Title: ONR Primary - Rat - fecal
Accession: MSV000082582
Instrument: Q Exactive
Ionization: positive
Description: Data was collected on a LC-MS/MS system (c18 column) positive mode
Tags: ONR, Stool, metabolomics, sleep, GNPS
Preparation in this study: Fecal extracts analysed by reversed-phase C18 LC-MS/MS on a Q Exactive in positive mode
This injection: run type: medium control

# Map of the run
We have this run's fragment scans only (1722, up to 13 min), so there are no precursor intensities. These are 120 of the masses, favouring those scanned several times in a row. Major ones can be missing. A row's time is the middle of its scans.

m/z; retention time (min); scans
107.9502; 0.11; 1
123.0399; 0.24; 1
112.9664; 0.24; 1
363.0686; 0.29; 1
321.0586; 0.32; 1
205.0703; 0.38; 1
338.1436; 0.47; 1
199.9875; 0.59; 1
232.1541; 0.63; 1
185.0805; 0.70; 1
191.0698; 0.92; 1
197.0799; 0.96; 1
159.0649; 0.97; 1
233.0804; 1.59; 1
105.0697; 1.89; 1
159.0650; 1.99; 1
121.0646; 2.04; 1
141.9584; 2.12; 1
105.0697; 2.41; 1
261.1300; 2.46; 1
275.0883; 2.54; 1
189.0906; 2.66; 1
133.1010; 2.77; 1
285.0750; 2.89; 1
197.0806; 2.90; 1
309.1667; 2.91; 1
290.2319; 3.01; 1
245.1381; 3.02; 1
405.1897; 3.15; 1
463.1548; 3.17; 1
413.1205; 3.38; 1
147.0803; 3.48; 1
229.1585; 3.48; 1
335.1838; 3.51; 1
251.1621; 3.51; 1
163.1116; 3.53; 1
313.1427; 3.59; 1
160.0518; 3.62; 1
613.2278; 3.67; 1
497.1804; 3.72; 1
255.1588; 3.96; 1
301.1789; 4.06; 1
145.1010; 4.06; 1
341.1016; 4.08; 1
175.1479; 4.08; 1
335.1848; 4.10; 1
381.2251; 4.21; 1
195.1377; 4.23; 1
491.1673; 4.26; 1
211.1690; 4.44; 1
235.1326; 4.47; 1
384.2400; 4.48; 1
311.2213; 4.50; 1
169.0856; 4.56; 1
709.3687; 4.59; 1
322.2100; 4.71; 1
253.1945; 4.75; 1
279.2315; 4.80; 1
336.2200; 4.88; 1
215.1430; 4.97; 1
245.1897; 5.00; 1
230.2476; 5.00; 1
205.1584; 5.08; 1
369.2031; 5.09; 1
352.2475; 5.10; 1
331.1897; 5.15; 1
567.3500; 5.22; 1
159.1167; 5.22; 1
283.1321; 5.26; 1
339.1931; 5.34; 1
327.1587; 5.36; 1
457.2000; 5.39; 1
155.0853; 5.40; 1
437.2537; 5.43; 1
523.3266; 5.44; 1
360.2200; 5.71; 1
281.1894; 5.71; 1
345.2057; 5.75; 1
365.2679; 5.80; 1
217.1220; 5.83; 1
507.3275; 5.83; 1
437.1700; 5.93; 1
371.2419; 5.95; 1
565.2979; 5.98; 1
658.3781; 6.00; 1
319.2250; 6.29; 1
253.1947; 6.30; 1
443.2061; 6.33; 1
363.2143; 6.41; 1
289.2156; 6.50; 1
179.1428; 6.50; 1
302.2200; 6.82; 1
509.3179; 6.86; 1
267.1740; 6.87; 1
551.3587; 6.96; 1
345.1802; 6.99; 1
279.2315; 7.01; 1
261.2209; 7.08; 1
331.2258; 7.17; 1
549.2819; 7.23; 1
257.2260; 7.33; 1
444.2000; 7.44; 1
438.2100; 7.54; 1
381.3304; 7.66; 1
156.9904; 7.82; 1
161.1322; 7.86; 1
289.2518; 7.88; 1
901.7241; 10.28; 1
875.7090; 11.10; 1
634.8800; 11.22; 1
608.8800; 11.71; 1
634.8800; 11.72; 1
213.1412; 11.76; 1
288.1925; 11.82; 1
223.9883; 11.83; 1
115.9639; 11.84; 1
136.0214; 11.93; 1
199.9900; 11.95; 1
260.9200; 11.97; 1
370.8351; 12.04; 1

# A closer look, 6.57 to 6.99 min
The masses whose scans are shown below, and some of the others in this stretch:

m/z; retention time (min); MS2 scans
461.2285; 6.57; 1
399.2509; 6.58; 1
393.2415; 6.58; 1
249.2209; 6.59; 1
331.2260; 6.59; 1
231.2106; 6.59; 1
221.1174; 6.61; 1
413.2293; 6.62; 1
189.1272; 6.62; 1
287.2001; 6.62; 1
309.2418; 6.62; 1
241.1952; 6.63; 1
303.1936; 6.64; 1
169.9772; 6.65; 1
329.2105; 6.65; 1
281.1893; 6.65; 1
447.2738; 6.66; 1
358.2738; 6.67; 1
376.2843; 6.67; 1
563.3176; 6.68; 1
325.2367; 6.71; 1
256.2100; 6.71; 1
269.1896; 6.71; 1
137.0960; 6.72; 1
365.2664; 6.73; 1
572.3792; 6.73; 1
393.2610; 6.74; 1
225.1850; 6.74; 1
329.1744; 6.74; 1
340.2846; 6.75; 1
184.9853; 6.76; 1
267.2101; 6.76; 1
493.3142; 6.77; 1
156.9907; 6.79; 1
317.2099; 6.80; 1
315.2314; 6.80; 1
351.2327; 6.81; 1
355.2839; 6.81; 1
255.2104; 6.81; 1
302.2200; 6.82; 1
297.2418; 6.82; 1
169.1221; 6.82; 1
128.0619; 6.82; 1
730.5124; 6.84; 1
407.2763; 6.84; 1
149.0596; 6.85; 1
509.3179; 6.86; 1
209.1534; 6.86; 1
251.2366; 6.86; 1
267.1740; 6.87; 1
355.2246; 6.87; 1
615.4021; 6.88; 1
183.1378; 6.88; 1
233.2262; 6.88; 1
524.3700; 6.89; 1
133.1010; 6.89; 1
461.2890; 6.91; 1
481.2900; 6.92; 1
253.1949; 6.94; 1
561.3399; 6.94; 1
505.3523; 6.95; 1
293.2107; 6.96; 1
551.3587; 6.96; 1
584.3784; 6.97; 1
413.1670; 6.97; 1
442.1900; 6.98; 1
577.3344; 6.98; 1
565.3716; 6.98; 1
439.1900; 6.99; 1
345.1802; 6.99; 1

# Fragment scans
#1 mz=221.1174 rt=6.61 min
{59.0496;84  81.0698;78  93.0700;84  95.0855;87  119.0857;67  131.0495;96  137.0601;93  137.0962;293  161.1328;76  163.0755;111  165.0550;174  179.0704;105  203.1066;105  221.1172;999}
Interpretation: The ion is best explained as C13H17O3+.
Fragment ions: 59.0496 C3H7O+ (loss of C10H10O2); 81.0698 C6H9+ (loss of C7H8O3); 93.0700 C7H9+ (loss of C6H8O3); 95.0855 C7H11+ (loss of C6H6O3); 119.0857 C9H11+ (loss of C4H6O3); 131.0495 C9H7O+ (loss of C4H10O2); 137.0601 C8H9O2+ (loss of C5H8O); 137.0962 C9H13O+ (loss of C4H4O2); 163.0755 C10H11O2+ (loss of C3H6O); 165.0550 C9H9O3+ (loss of C4H8); 179.0704 C10H11O3+ (loss of C3H6); 203.1066 C13H15O2+ (loss of H2O); 221.1172 precursor

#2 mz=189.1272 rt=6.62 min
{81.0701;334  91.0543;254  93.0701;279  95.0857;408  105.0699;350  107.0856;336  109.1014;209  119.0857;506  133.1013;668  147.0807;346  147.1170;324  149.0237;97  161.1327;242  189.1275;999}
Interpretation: The ion is C13H17O+. Estimated probability 1.00.
Fragment ions: 81.0701 C6H9+ (loss of C7H8O); 91.0543 C7H7+ (loss of C6H10O); 93.0701 C7H9+ (loss of C6H8O); 95.0857 C7H11+ (loss of C6H6O); 105.0699 C8H9+ (loss of C5H8O); 107.0856 C8H11+ (loss of C5H6O); 109.1014 C8H13+ (loss of C5H4O); 119.0857 C9H11+ (loss of C4H6O); 133.1013 C10H13+ (loss of C3H4O); 147.0807 C10H11O+ (loss of C3H6); 147.1170 C11H15+ (loss of C2H2O); 161.1327 C12H17+ (loss of CO); 189.1275 precursor

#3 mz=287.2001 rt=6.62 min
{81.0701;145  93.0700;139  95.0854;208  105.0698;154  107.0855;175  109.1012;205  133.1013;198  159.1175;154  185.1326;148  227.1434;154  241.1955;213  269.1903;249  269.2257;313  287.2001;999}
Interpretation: The ion is C19H27O2+. Estimated probability 1.00.
Fragment ions: 81.0701 C6H9+; 93.0700 C7H9+ (loss of C12H18O2); 95.0854 C7H11+ (loss of C12H16O2); 105.0698 C8H9+ (loss of C11H18O2); 107.0855 C8H11+ (loss of C11H16O2); 109.1012 C8H13+ (loss of C11H14O2); 133.1013 C10H13+ (loss of C9H14O2); 159.1175 C12H15+ (loss of C7H12O2); 185.1326 C14H17+ (loss of C5H10O2); 227.1434 C16H19O+ (loss of C3H8O); 241.1955 C18H25+ (loss of CH2O2); 269.1903 C19H25O+ (loss of H2O); 287.2001 precursor

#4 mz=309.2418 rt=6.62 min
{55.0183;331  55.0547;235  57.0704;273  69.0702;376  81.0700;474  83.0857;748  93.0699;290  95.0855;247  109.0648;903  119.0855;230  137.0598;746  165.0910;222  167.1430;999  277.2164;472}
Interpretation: Ion C19H33O3+, likely [M+H]+ of C19H32O3; structure open. Estimated probability 0.80.
Fragment ions: 55.0183 C3H3O+; 55.0547 C4H7+; 57.0704 C4H9+; 69.0702 C5H9+; 81.0700 C6H9+; 83.0857 C6H11+; 93.0699 C7H9+; 95.0855 C7H11+; 109.0648 C7H9O+; 119.0855 C9H11+ (loss of C10H22O3); 137.0598 C8H9O2+ (loss of C11H24O); 165.0910 C10H13O2+ (loss of C9H20O); 167.1430 C11H19O+ (loss of C8H14O2); 277.2164 C18H29O2+ (loss of CH4O)

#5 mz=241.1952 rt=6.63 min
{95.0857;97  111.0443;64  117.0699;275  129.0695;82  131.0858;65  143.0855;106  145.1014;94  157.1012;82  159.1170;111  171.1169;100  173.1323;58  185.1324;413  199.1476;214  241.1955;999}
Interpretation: Best ion formula, uncertain: C18H25+. Estimated probability 0.79.
Fragment ions: 95.0857 C7H11+ (loss of C11H14); 117.0699 C9H9+ (loss of C9H16); 129.0695 C10H9+ (loss of C8H16); 131.0858 C10H11+ (loss of C8H14); 143.0855 C11H11+ (loss of C7H14); 145.1014 C11H13+ (loss of C7H12); 157.1012 C12H13+ (loss of C6H12); 159.1170 C12H15+ (loss of C6H10); 171.1169 C13H15+ (loss of C5H10); 173.1323 C13H17+ (loss of C5H8); 185.1324 C14H17+ (loss of C4H8); 199.1476 C15H19+ (loss of C3H6); 241.1955 precursor

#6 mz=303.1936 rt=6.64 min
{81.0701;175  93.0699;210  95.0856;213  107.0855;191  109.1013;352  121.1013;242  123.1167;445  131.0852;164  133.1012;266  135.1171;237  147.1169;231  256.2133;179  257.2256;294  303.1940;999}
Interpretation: The ion is C19H27O3+. Estimated probability 0.99.
Fragment ions: 81.0701 C6H9+; 93.0699 C7H9+; 95.0856 C7H11+; 107.0855 C8H11+ (loss of C11H16O3); 109.1013 C8H13+ (loss of C11H14O3); 121.1013 C9H13+ (loss of C10H14O3); 123.1167 C9H15+ (loss of C10H12O3); 131.0852 C10H11+ (loss of C9H16O3); 133.1012 C10H13+ (loss of C9H14O3); 135.1171 C10H15+ (loss of C9H12O3); 147.1169 C11H15+ (loss of C8H12O3); 303.1940 precursor

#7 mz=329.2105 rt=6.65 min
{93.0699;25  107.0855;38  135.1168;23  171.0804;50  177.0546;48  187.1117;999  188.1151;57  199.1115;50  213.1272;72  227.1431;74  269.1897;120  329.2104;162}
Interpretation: The ion is C21H29O3+. Estimated probability 1.00. Class: Prenol lipids.
Fragment ions: 171.0804 C12H11O+ (loss of C9H18O2); 177.0546 C10H9O3+ (loss of C11H20); 187.1117 C13H15O+ (loss of C8H14O2); 199.1115 C14H15O+ (loss of C7H14O2); 213.1272 C15H17O+ (loss of C6H12O2); 227.1431 C16H19O+ (loss of C5H10O2); 269.1897 C19H25O+ (loss of C2H4O2); 329.2104 precursor

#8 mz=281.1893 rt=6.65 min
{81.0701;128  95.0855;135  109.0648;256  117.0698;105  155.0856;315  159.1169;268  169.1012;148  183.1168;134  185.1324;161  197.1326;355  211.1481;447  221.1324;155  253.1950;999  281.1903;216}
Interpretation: The ion is C20H25O+. Estimated probability 1.00. Class: Prenol lipids.
Fragment ions: 81.0701 C6H9+; 95.0855 C7H11+ (loss of C13H14O); 109.0648 C7H9O+ (loss of C13H16); 117.0698 C9H9+ (loss of C11H16O); 155.0856 C12H11+ (loss of C8H14O); 159.1169 C12H15+ (loss of C8H10O); 169.1012 C13H13+ (loss of C7H12O); 183.1168 C14H15+ (loss of C6H10O); 185.1324 C14H17+ (loss of C6H8O); 197.1326 C15H17+ (loss of C5H8O); 211.1481 C16H19+ (loss of C4H6O); 221.1324 C17H17+ (loss of C3H8O); 253.1950 C19H25+ (loss of CO); 281.1903 precursor

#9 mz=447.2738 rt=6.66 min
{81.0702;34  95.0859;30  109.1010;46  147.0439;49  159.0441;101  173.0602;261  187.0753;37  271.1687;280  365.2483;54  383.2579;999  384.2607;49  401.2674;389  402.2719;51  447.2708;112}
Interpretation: Ion C26H39O6+, likely [M+H]+ of C26H38O6; structure open. Estimated probability 0.70.
Possible structures for C26H38O6 [M+H]+ (probability): CC(C)(CCCCc1ccc(CCc2ccc(CCCCC(C)(C)C(=O)O)o2)o1)C(=O)O: 0.29; O=C(O)C1(CCCCCCc2cc(O)c(O)cc2CCCCCCC2(C(=O)O)CC2)CC1: 0.05; O=C(O)C1(CCCCCCc2cc(CCCCCCC3(C(=O)O)CC3)c(O)cc2O)CC1: 0.04; CC(C)(CCCCCC(=O)c1ccc(C(=O)CCCCCC(C)(C)C(=O)O)cc1)C(=O)O (in silico): 0.04; none of these: 0.58
Fragment ions: 109.1010 C8H13+; 147.0439 C9H7O2+; 159.0441 C10H7O2+; 173.0602 C11H9O2+; 271.1687 C18H23O2+ (loss of C8H16O4); 365.2483 C25H33O2+; 383.2579 C25H35O3+ (loss of CH2O2 + H2O); 401.2674 C25H37O4+ (loss of CH2O2); 447.2708 precursor

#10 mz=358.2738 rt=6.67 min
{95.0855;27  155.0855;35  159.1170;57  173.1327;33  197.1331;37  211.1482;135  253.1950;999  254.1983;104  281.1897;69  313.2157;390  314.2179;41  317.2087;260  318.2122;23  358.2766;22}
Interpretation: The ion is C23H36NO2+. This ion alone may not settle the call. Estimated probability 0.94.
Fragment ions: 159.1170 C12H15+ (loss of C11H21NO2); 211.1482 C16H19+ (loss of C7H17NO2); 253.1950 C19H25+ (loss of C4H11NO2); 281.1897 C20H25O+; 313.2157 C21H29O2+ (loss of C2H7N); 358.2766 precursor

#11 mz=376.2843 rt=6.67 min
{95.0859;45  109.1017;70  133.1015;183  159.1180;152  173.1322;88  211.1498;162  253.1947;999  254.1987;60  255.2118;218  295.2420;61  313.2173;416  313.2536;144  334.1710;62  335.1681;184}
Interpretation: Ion C23H38NO3+, likely [M+NH4]+ of C23H34O3; structure open. Some main peaks are unassigned, so the spectrum may be mixed.

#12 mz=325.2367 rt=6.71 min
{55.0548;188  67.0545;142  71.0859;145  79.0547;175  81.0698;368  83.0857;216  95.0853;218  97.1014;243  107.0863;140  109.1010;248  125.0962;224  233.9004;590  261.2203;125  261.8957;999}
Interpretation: The ion is C19H33O4+. Estimated probability 0.93. Class: Fatty Acyls. A better scan would help confirm this.
Fragment ions: 55.0548 C4H7+; 67.0545 C5H7+; 71.0859 C5H11+; 79.0547 C6H7+; 81.0698 C6H9+; 83.0857 C6H11+; 95.0853 C7H11+; 97.1014 C7H13+; 107.0863 C8H11+; 109.1010 C8H13+; 125.0962 C8H13O+; 261.2203 C18H29O+ (loss of CH2O2 + H2O)

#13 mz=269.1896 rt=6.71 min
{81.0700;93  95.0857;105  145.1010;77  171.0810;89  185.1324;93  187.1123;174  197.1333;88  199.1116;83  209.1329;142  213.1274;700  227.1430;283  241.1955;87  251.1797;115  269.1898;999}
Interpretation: The ion is C19H25O+. Estimated probability 1.00.
Fragment ions: 81.0700 C6H9+ (loss of C13H16O); 95.0857 C7H11+ (loss of C12H14O); 145.1010 C11H13+ (loss of C8H12O); 171.0810 C12H11O+ (loss of C7H14); 185.1324 C14H17+ (loss of C5H8O); 187.1123 C13H15O+ (loss of C6H10); 197.1333 C15H17+ (loss of C4H8O); 199.1116 C14H15O+ (loss of C5H10); 209.1329 C16H17+ (loss of C3H8O); 213.1274 C15H17O+ (loss of C4H8); 227.1430 C16H19O+ (loss of C3H6); 241.1955 C18H25+ (loss of CO); 251.1797 C19H23+ (loss of H2O); 269.1898 precursor

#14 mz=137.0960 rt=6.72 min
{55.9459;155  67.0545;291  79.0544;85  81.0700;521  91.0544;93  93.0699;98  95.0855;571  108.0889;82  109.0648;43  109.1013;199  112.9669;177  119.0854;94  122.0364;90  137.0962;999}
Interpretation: The ion is C9H13O+. Estimated probability 1.00.
Fragment ions: 67.0545 C5H7+ (loss of C4H6O); 79.0544 C6H7+ (loss of C3H6O); 81.0700 C6H9+ (loss of C3H4O); 91.0544 C7H7+ (loss of C2H6O); 93.0699 C7H9+ (loss of C2H4O); 95.0855 C7H11+ (loss of C2H2O); 109.0648 C7H9O+ (loss of C2H4); 109.1013 C8H13+ (loss of CO); 119.0854 C9H11+ (loss of H2O); 137.0962 precursor

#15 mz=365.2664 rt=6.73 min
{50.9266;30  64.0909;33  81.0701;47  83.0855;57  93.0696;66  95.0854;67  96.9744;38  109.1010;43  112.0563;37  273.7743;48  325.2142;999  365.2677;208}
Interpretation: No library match. No confident formula. Fragments with one fitting formula: 95.0854 C7H11+, 93.0696 C7H9+, 83.0855 C6H11+.

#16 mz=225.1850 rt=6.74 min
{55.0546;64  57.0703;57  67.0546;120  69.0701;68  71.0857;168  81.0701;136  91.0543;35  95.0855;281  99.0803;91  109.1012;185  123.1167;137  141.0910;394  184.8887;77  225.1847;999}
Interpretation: The ion is C14H25O2+. Estimated probability 0.99.
Fragment ions: 55.0546 C4H7+ (loss of C10H18O2); 57.0703 C4H9+ (loss of C10H16O2); 67.0546 C5H7+ (loss of C9H18O2); 69.0701 C5H9+ (loss of C9H16O2); 71.0857 C5H11+ (loss of C9H14O2); 81.0701 C6H9+ (loss of C8H16O2); 91.0543 C7H7+; 95.0855 C7H11+ (loss of C7H14O2); 99.0803 C6H11O+ (loss of C8H14O); 109.1012 C8H13+ (loss of C6H12O2); 123.1167 C9H15+ (loss of C5H10O2); 141.0910 C8H13O2+ (loss of C6H12); 225.1847 precursor

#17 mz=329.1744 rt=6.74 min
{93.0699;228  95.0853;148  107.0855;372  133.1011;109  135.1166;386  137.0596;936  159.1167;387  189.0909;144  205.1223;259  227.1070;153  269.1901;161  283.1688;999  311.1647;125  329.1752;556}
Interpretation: The ion is C20H25O4+. Estimated probability 1.00.
Fragment ions: 93.0699 C7H9+; 95.0853 C7H11+; 107.0855 C8H11+; 133.1011 C10H13+ (loss of C10H12O4); 135.1166 C10H15+ (loss of C10H10O4); 137.0596 C8H9O2+ (loss of C12H16O2); 159.1167 C12H15+ (loss of C8H10O4); 189.0909 C12H13O2+ (loss of C8H12O2); 205.1223 C13H17O2+ (loss of C7H8O2); 227.1070 C15H15O2+ (loss of C5H10O2); 283.1688 C19H23O2+ (loss of CH2O2); 311.1647 C20H23O3+ (loss of H2O); 329.1752 precursor

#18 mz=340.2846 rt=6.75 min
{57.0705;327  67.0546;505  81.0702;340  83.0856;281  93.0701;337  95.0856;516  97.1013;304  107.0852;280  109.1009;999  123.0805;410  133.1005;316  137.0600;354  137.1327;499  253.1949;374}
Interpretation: The ion is C20H38NO3+. Estimated probability 1.00. Class: Carboxylic acids and derivatives.
Fragment ions: 57.0705 C4H9+; 67.0546 C5H7+; 81.0702 C6H9+; 83.0856 C6H11+; 93.0701 C7H9+; 95.0856 C7H11+; 97.1013 C7H13+; 107.0852 C8H11+; 109.1009 C8H13+; 123.0805 C8H11O+; 133.1005 C10H13+; 137.0600 C8H9O2+; 137.1327 C10H17+

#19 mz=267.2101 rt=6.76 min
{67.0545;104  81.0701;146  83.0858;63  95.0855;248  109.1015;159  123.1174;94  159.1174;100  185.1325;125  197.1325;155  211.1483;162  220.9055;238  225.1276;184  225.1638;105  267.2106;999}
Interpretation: The ion is C20H27+. Estimated probability 1.00.
Fragment ions: 67.0545 C5H7+; 81.0701 C6H9+ (loss of C14H18); 83.0858 C6H11+ (loss of C14H16); 95.0855 C7H11+ (loss of C13H16); 109.1015 C8H13+ (loss of C12H14); 123.1174 C9H15+ (loss of C11H12); 159.1174 C12H15+ (loss of C8H12); 185.1325 C14H17+ (loss of C6H10); 197.1325 C15H17+ (loss of C5H10); 211.1483 C16H19+ (loss of C4H8); 225.1638 C17H21+ (loss of C3H6); 267.2106 precursor

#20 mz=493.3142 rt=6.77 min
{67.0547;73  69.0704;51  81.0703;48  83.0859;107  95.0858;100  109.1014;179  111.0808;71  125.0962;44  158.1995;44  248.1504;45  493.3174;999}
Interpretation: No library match. Candidate ion formulas, none certain: C28H45O7+ 0.32. Fragments with one fitting formula: 125.0962 C8H13O+, 111.0808 C7H11O+, 109.1014 C8H13+, 95.0858 C7H11+, 83.0859 C6H11+, 81.0703 C6H9+, 69.0704 C5H9+, 67.0547 C5H7+.

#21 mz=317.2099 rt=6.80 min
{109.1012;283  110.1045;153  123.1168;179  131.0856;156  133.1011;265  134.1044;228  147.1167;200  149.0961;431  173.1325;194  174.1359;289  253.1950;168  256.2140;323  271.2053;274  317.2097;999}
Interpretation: The ion is C20H29O3+. Estimated probability 0.96.
Fragment ions: 109.1012 C8H13+; 123.1168 C9H15+ (loss of C11H14O3); 131.0856 C10H11+ (loss of C10H18O3); 133.1011 C10H13+ (loss of C10H16O3); 147.1167 C11H15+ (loss of C9H14O3); 149.0961 C10H13O+ (loss of C10H16O2); 173.1325 C13H17+ (loss of C7H12O3); 253.1950 C19H25+ (loss of CH2O2 + H2O); 271.2053 C19H27O+ (loss of CH2O2); 317.2097 precursor

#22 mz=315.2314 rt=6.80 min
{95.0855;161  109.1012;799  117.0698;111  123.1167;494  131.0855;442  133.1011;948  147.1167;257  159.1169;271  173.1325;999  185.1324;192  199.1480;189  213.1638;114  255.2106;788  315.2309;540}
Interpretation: Ion C21H31O2+, likely [M+H]+ of C21H30O2; structure open. Estimated probability 0.77. Class: Prenol lipids.
Possible structures for C21H30O2 [M+H]+ (probability): Methyl dehydroabietate, COC(=O)C1(C)CCCC2(C)c3ccc(C(C)C)cc3CCC12: 0.28; Cc1cc2c(cc1C(C)C)CCC1C(C)(C(=O)O)CCCC21C: 0.03; none of these: 0.69
Fragment ions: 95.0855 C7H11+; 109.1012 C8H13+; 117.0698 C9H9+ (loss of C12H22O2); 123.1167 C9H15+ (loss of C12H16O2); 131.0855 C10H11+ (loss of C11H20O2); 133.1011 C10H13+ (loss of C11H18O2); 147.1167 C11H15+ (loss of C10H16O2); 159.1169 C12H15+ (loss of C9H16O2); 173.1325 C13H17+ (loss of C8H14O2); 185.1324 C14H17+ (loss of C7H14O2); 199.1480 C15H19+ (loss of C6H12O2); 213.1638 C16H21+ (loss of C5H10O2); 255.2106 C19H27+ (loss of C2H4O2); 315.2309 precursor

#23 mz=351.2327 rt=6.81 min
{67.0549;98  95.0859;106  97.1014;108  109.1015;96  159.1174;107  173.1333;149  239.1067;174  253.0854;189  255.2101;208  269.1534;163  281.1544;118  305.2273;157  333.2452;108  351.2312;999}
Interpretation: Best ion formula, uncertain: C24H31O2+. Possibly formed in the source. Estimated probability 0.75.
Fragment ions: 67.0549 C5H7+; 95.0859 C7H11+; 97.1014 C7H13+; 109.1015 C8H13+; 159.1174 C12H15+ (loss of C12H16O2); 173.1333 C13H17+ (loss of C11H14O2); 239.1067 C16H15O2+ (loss of C8H16); 255.2101 C19H27+ (loss of C5H4O2); 269.1534 C18H21O2+ (loss of C6H10); 281.1544 C19H21O2+ (loss of C5H10); 305.2273 C23H29+ (loss of CH2O2); 351.2312 precursor

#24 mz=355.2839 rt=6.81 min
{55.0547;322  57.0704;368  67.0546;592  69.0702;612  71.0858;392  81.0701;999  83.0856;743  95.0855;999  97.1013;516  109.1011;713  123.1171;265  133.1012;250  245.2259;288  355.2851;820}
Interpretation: The ion is C21H39O4+. Estimated probability 1.00.
Fragment ions: 55.0547 C4H7+; 57.0704 C4H9+; 67.0546 C5H7+; 69.0702 C5H9+; 71.0858 C5H11+; 81.0701 C6H9+; 83.0856 C6H11+; 95.0855 C7H11+; 97.1013 C7H13+; 109.1011 C8H13+; 123.1171 C9H15+; 133.1012 C10H13+; 245.2259 C18H29+; 355.2851 precursor

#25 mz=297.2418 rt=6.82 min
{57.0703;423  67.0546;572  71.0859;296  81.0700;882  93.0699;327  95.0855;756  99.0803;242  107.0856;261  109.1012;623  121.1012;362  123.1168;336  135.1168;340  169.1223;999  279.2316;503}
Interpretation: The ion is C18H33O3+. Estimated probability 1.00.
Fragment ions: 57.0703 C4H9+; 67.0546 C5H7+; 71.0859 C5H11+; 81.0700 C6H9+; 93.0699 C7H9+; 95.0855 C7H11+; 99.0803 C6H11O+ (loss of C12H22O2); 107.0856 C8H11+ (loss of C10H22O3); 109.1012 C8H13+ (loss of C10H20O3); 121.1012 C9H13+ (loss of C9H20O3); 123.1168 C9H15+ (loss of C9H18O3); 135.1168 C10H15+ (loss of C8H18O3); 169.1223 C10H17O2+ (loss of C8H16O); 279.2316 C18H31O2+ (loss of H2O)

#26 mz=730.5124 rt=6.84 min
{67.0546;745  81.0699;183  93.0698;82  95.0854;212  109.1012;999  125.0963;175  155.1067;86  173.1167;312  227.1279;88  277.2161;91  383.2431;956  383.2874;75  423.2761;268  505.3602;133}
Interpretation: Ion C39H72NO11+, likely [M+NH4]+ of C39H68O11; structure open. Estimated probability 0.76.
Fragment ions: 67.0546 C5H7+; 81.0699 C6H9+; 93.0698 C7H9+; 95.0854 C7H11+; 109.1012 C8H13+; 125.0963 C8H13O+; 155.1067 C9H15O2+; 173.1167 C9H17O3+; 227.1279 C12H19O4+; 277.2161 C18H29O2+; 383.2431 C21H35O6+

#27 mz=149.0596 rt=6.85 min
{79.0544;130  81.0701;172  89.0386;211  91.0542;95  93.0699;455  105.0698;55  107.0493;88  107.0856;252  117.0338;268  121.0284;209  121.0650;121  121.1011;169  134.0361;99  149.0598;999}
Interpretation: The ion is C9H9O2+. Estimated probability 1.00.
Possible structures for C9H10O3 [M+H-H2O]+ (probability): Acetovanillone, COc1cc(C(C)=O)ccc1O: 0.08; Homovanillin, COc1cc(CC=O)ccc1O: 0.04; none of these: 0.88
Fragment ions: 79.0544 C6H7+ (loss of C3H2O2); 89.0386 C7H5+ (loss of C2H4O2); 91.0542 C7H7+ (loss of C2H2O2); 93.0699 C7H9+ (loss of C2O2); 105.0698 C8H9+ (loss of CO2); 107.0493 C7H7O+ (loss of C2H2O); 117.0338 C8H5O+ (loss of CH4O); 121.0284 C7H5O2+ (loss of C2H4); 121.0650 C8H9O+ (loss of CO); 134.0361 C8H6O2+•; 149.0598 precursor

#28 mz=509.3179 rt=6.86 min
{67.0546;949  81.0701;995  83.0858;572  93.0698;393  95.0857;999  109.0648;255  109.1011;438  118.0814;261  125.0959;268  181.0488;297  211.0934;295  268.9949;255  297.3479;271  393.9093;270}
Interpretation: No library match. No confident formula. Fragments with one fitting formula: 125.0959 C8H13O+, 109.1011 C8H13+, 109.0648 C7H9O+, 95.0857 C7H11+, 93.0698 C7H9+, 83.0858 C6H11+, 81.0701 C6H9+, 67.0546 C5H7+.

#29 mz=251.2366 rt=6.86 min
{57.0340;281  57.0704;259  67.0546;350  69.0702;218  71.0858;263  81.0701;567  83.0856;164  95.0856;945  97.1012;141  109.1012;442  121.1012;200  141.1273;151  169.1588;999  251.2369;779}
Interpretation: The ion is C17H31O+. Estimated probability 1.00. Class: Organooxygen compounds.
Fragment ions: 57.0340 C3H5O+ (loss of C14H26); 57.0704 C4H9+ (loss of C13H22O); 67.0546 C5H7+ (loss of C12H24O); 69.0702 C5H9+ (loss of C12H22O); 71.0858 C5H11+ (loss of C12H20O); 81.0701 C6H9+ (loss of C11H22O); 83.0856 C6H11+ (loss of C11H20O); 95.0856 C7H11+ (loss of C10H20O); 97.1012 C7H13+ (loss of C10H18O); 109.1012 C8H13+ (loss of C9H18O); 121.1012 C9H13+ (loss of C8H18O); 141.1273 C9H17O+ (loss of C8H14); 169.1588 C11H21O+ (loss of C6H10); 251.2369 precursor

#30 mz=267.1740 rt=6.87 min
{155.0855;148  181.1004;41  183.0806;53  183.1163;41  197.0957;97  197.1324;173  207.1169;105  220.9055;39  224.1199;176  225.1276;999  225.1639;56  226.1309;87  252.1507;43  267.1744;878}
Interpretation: The ion is C19H23O+. Estimated probability 1.00.
Fragment ions: 155.0855 C12H11+ (loss of C7H12O); 181.1004 C14H13+ (loss of C5H10O); 183.0806 C13H11O+ (loss of C6H12); 183.1163 C14H15+ (loss of C5H8O); 197.0957 C14H13O+ (loss of C5H10); 197.1324 C15H17+ (loss of C4H6O); 207.1169 C16H15+ (loss of C3H8O); 224.1199 C16H16O+•; 225.1276 C16H17O+ (loss of C3H6); 225.1639 C17H21+ (loss of C2H2O); 267.1744 precursor

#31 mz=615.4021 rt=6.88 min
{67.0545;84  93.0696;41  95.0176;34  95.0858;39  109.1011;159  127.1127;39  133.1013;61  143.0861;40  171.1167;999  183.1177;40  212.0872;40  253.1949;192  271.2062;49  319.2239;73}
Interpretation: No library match. No confident formula. Fragments with one fitting formula: 171.1167 C13H15+, 133.1013 C10H13+, 109.1011 C8H13+, 67.0545 C5H7+.

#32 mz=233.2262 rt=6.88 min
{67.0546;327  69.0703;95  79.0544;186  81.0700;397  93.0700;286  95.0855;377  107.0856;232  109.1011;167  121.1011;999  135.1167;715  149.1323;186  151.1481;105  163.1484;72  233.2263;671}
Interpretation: The ion is C17H29+. Estimated probability 1.00.
Fragment ions: 67.0546 C5H7+ (loss of C12H22); 69.0703 C5H9+ (loss of C12H20); 79.0544 C6H7+ (loss of C11H22); 81.0700 C6H9+ (loss of C11H20); 93.0700 C7H9+ (loss of C10H20); 95.0855 C7H11+ (loss of C10H18); 107.0856 C8H11+ (loss of C9H18); 109.1011 C8H13+ (loss of C9H16); 121.1011 C9H13+ (loss of C8H16); 135.1167 C10H15+ (loss of C7H14); 149.1323 C11H17+ (loss of C6H12); 151.1481 C11H19+ (loss of C6H10); 163.1484 C12H19+ (loss of C5H10); 233.2263 precursor

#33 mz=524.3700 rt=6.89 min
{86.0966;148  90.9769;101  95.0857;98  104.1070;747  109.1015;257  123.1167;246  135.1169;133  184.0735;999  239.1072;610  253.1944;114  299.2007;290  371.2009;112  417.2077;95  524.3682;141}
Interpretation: lysophosphatidylcholine; LPC 18:0; C26H54NO7P; [M+H]+. Branching and the place of the chain on the backbone are not determined.
Fragment ions: 86.0966 C5H12N+; 95.0857 C7H11+; 104.1070 C5H14NO+; 109.1015 C8H13+; 123.1167 C9H15+; 135.1169 C10H15+; 184.0735 C5H15NO4P+; 253.1944 C19H25+; 524.3682 precursor

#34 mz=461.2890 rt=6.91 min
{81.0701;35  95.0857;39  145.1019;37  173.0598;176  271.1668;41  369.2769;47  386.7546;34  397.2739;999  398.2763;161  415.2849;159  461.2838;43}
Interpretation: Likely CC(C)(CCCCc1ccc(CCCc2ccc(CCCCC(C)(C)C(=O)O)o2)o1)C(=O)O (C27H40O6, [M+H]+). Estimated probability 0.72.
Possible structures for C27H40O6 [M+H]+ (probability): CC(C)(CCCCc1ccc(CCCc2ccc(CCCCC(C)(C)C(=O)O)o2)o1)C(=O)O: 0.72; none of these: 0.28
Fragment ions: 173.0598 C11H9O2+; 397.2739 C26H37O3+ (loss of CH2O2 + H2O); 415.2849 C26H39O4+ (loss of CH2O2)

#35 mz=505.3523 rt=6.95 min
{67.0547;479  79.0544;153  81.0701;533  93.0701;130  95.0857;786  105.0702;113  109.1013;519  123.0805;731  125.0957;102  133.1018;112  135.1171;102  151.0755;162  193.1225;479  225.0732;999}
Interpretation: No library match. No confident formula. Fragments with one fitting formula: 151.0755 C9H11O2+, 135.1171 C10H15+, 125.0957 C8H13O+, 123.0805 C8H11O+, 109.1013 C8H13+, 105.0702 C8H9+, 95.0857 C7H11+, 93.0701 C7H9+, 81.0701 C6H9+, 79.0544 C6H7+, 67.0547 C5H7+.

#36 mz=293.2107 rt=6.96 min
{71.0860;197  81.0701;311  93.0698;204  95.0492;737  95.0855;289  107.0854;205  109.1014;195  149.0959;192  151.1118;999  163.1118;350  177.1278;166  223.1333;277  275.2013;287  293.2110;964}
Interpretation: The ion is C18H29O3+. Estimated probability 1.00.
Fragment ions: 71.0860 C5H11+; 81.0701 C6H9+; 93.0698 C7H9+; 95.0492 C6H7O+ (loss of C12H22O2); 95.0855 C7H11+ (loss of C11H18O3); 107.0854 C8H11+ (loss of C10H18O3); 109.1014 C8H13+ (loss of C10H16O3); 149.0959 C10H13O+ (loss of C8H16O2); 151.1118 C10H15O+ (loss of C8H14O2); 163.1118 C11H15O+ (loss of C7H14O2); 177.1278 C12H17O+ (loss of C6H12O2); 223.1333 C13H19O3+ (loss of C5H10); 275.2013 C18H27O2+ (loss of H2O); 293.2110 precursor

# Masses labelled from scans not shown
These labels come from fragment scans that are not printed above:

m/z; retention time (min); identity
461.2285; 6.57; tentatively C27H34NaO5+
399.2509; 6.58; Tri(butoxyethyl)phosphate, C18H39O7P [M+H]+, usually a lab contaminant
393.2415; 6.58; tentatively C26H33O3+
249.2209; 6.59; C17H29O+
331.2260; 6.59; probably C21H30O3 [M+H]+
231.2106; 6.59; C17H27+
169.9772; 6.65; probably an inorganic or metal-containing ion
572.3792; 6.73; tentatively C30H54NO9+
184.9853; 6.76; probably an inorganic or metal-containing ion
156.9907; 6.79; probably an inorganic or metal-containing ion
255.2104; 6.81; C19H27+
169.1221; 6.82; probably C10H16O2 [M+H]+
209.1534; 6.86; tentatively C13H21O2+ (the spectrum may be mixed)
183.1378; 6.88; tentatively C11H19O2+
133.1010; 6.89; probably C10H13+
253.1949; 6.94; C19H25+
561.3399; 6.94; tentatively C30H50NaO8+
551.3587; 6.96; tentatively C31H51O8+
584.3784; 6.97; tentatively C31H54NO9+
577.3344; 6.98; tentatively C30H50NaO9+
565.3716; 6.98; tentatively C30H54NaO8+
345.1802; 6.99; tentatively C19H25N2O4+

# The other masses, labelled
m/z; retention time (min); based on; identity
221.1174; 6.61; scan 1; C13H17O3+
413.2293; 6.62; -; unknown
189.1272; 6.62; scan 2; C13H17O+
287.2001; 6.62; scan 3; C19H27O2+
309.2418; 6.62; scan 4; probably C19H32O3 [M+H]+
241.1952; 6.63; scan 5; tentatively C18H25+
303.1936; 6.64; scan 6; C19H27O3+
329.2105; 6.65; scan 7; C21H29O3+
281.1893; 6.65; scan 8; C20H25O+
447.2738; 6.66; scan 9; probably C26H38O6 [M+H]+
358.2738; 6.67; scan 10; probably C23H36NO2+
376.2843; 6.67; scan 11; probably C23H34O3 [M+NH4]+ (the spectrum may be mixed)
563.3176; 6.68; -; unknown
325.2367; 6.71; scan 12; probably C19H33O4+
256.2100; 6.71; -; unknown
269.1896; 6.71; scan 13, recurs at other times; C19H25O+ (perhaps background, or a peak's tail)
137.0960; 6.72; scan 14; C9H13O+
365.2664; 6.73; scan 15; unknown
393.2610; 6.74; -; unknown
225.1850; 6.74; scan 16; C14H25O2+
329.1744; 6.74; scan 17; C20H25O4+
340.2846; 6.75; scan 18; C20H38NO3+
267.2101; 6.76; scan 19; C20H27+
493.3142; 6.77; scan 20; unknown
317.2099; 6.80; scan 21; C20H29O3+
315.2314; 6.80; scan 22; probably C21H30O2 [M+H]+
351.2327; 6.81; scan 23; tentatively C24H31O2+
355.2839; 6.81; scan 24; C21H39O4+
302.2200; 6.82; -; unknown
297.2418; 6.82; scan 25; C18H33O3+
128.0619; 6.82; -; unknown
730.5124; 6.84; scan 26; probably C39H68O11 [M+NH4]+
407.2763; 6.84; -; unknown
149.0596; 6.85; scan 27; C9H9O2+
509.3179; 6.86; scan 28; unknown
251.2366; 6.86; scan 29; C17H31O+
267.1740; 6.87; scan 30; C19H23O+
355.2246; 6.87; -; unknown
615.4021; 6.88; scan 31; unknown
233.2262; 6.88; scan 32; C17H29+
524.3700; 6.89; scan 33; LPC 18:0, C26H54NO7P [M+H]+
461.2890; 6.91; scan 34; likely CC(C)(CCCCc1ccc(CCCc2ccc(CCCCC(C)(C)C(=O)O)o2)o1)C(=O)O, C27H40O6 [M+H]+
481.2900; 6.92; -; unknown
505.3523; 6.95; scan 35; unknown
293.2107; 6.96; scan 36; C18H29O3+
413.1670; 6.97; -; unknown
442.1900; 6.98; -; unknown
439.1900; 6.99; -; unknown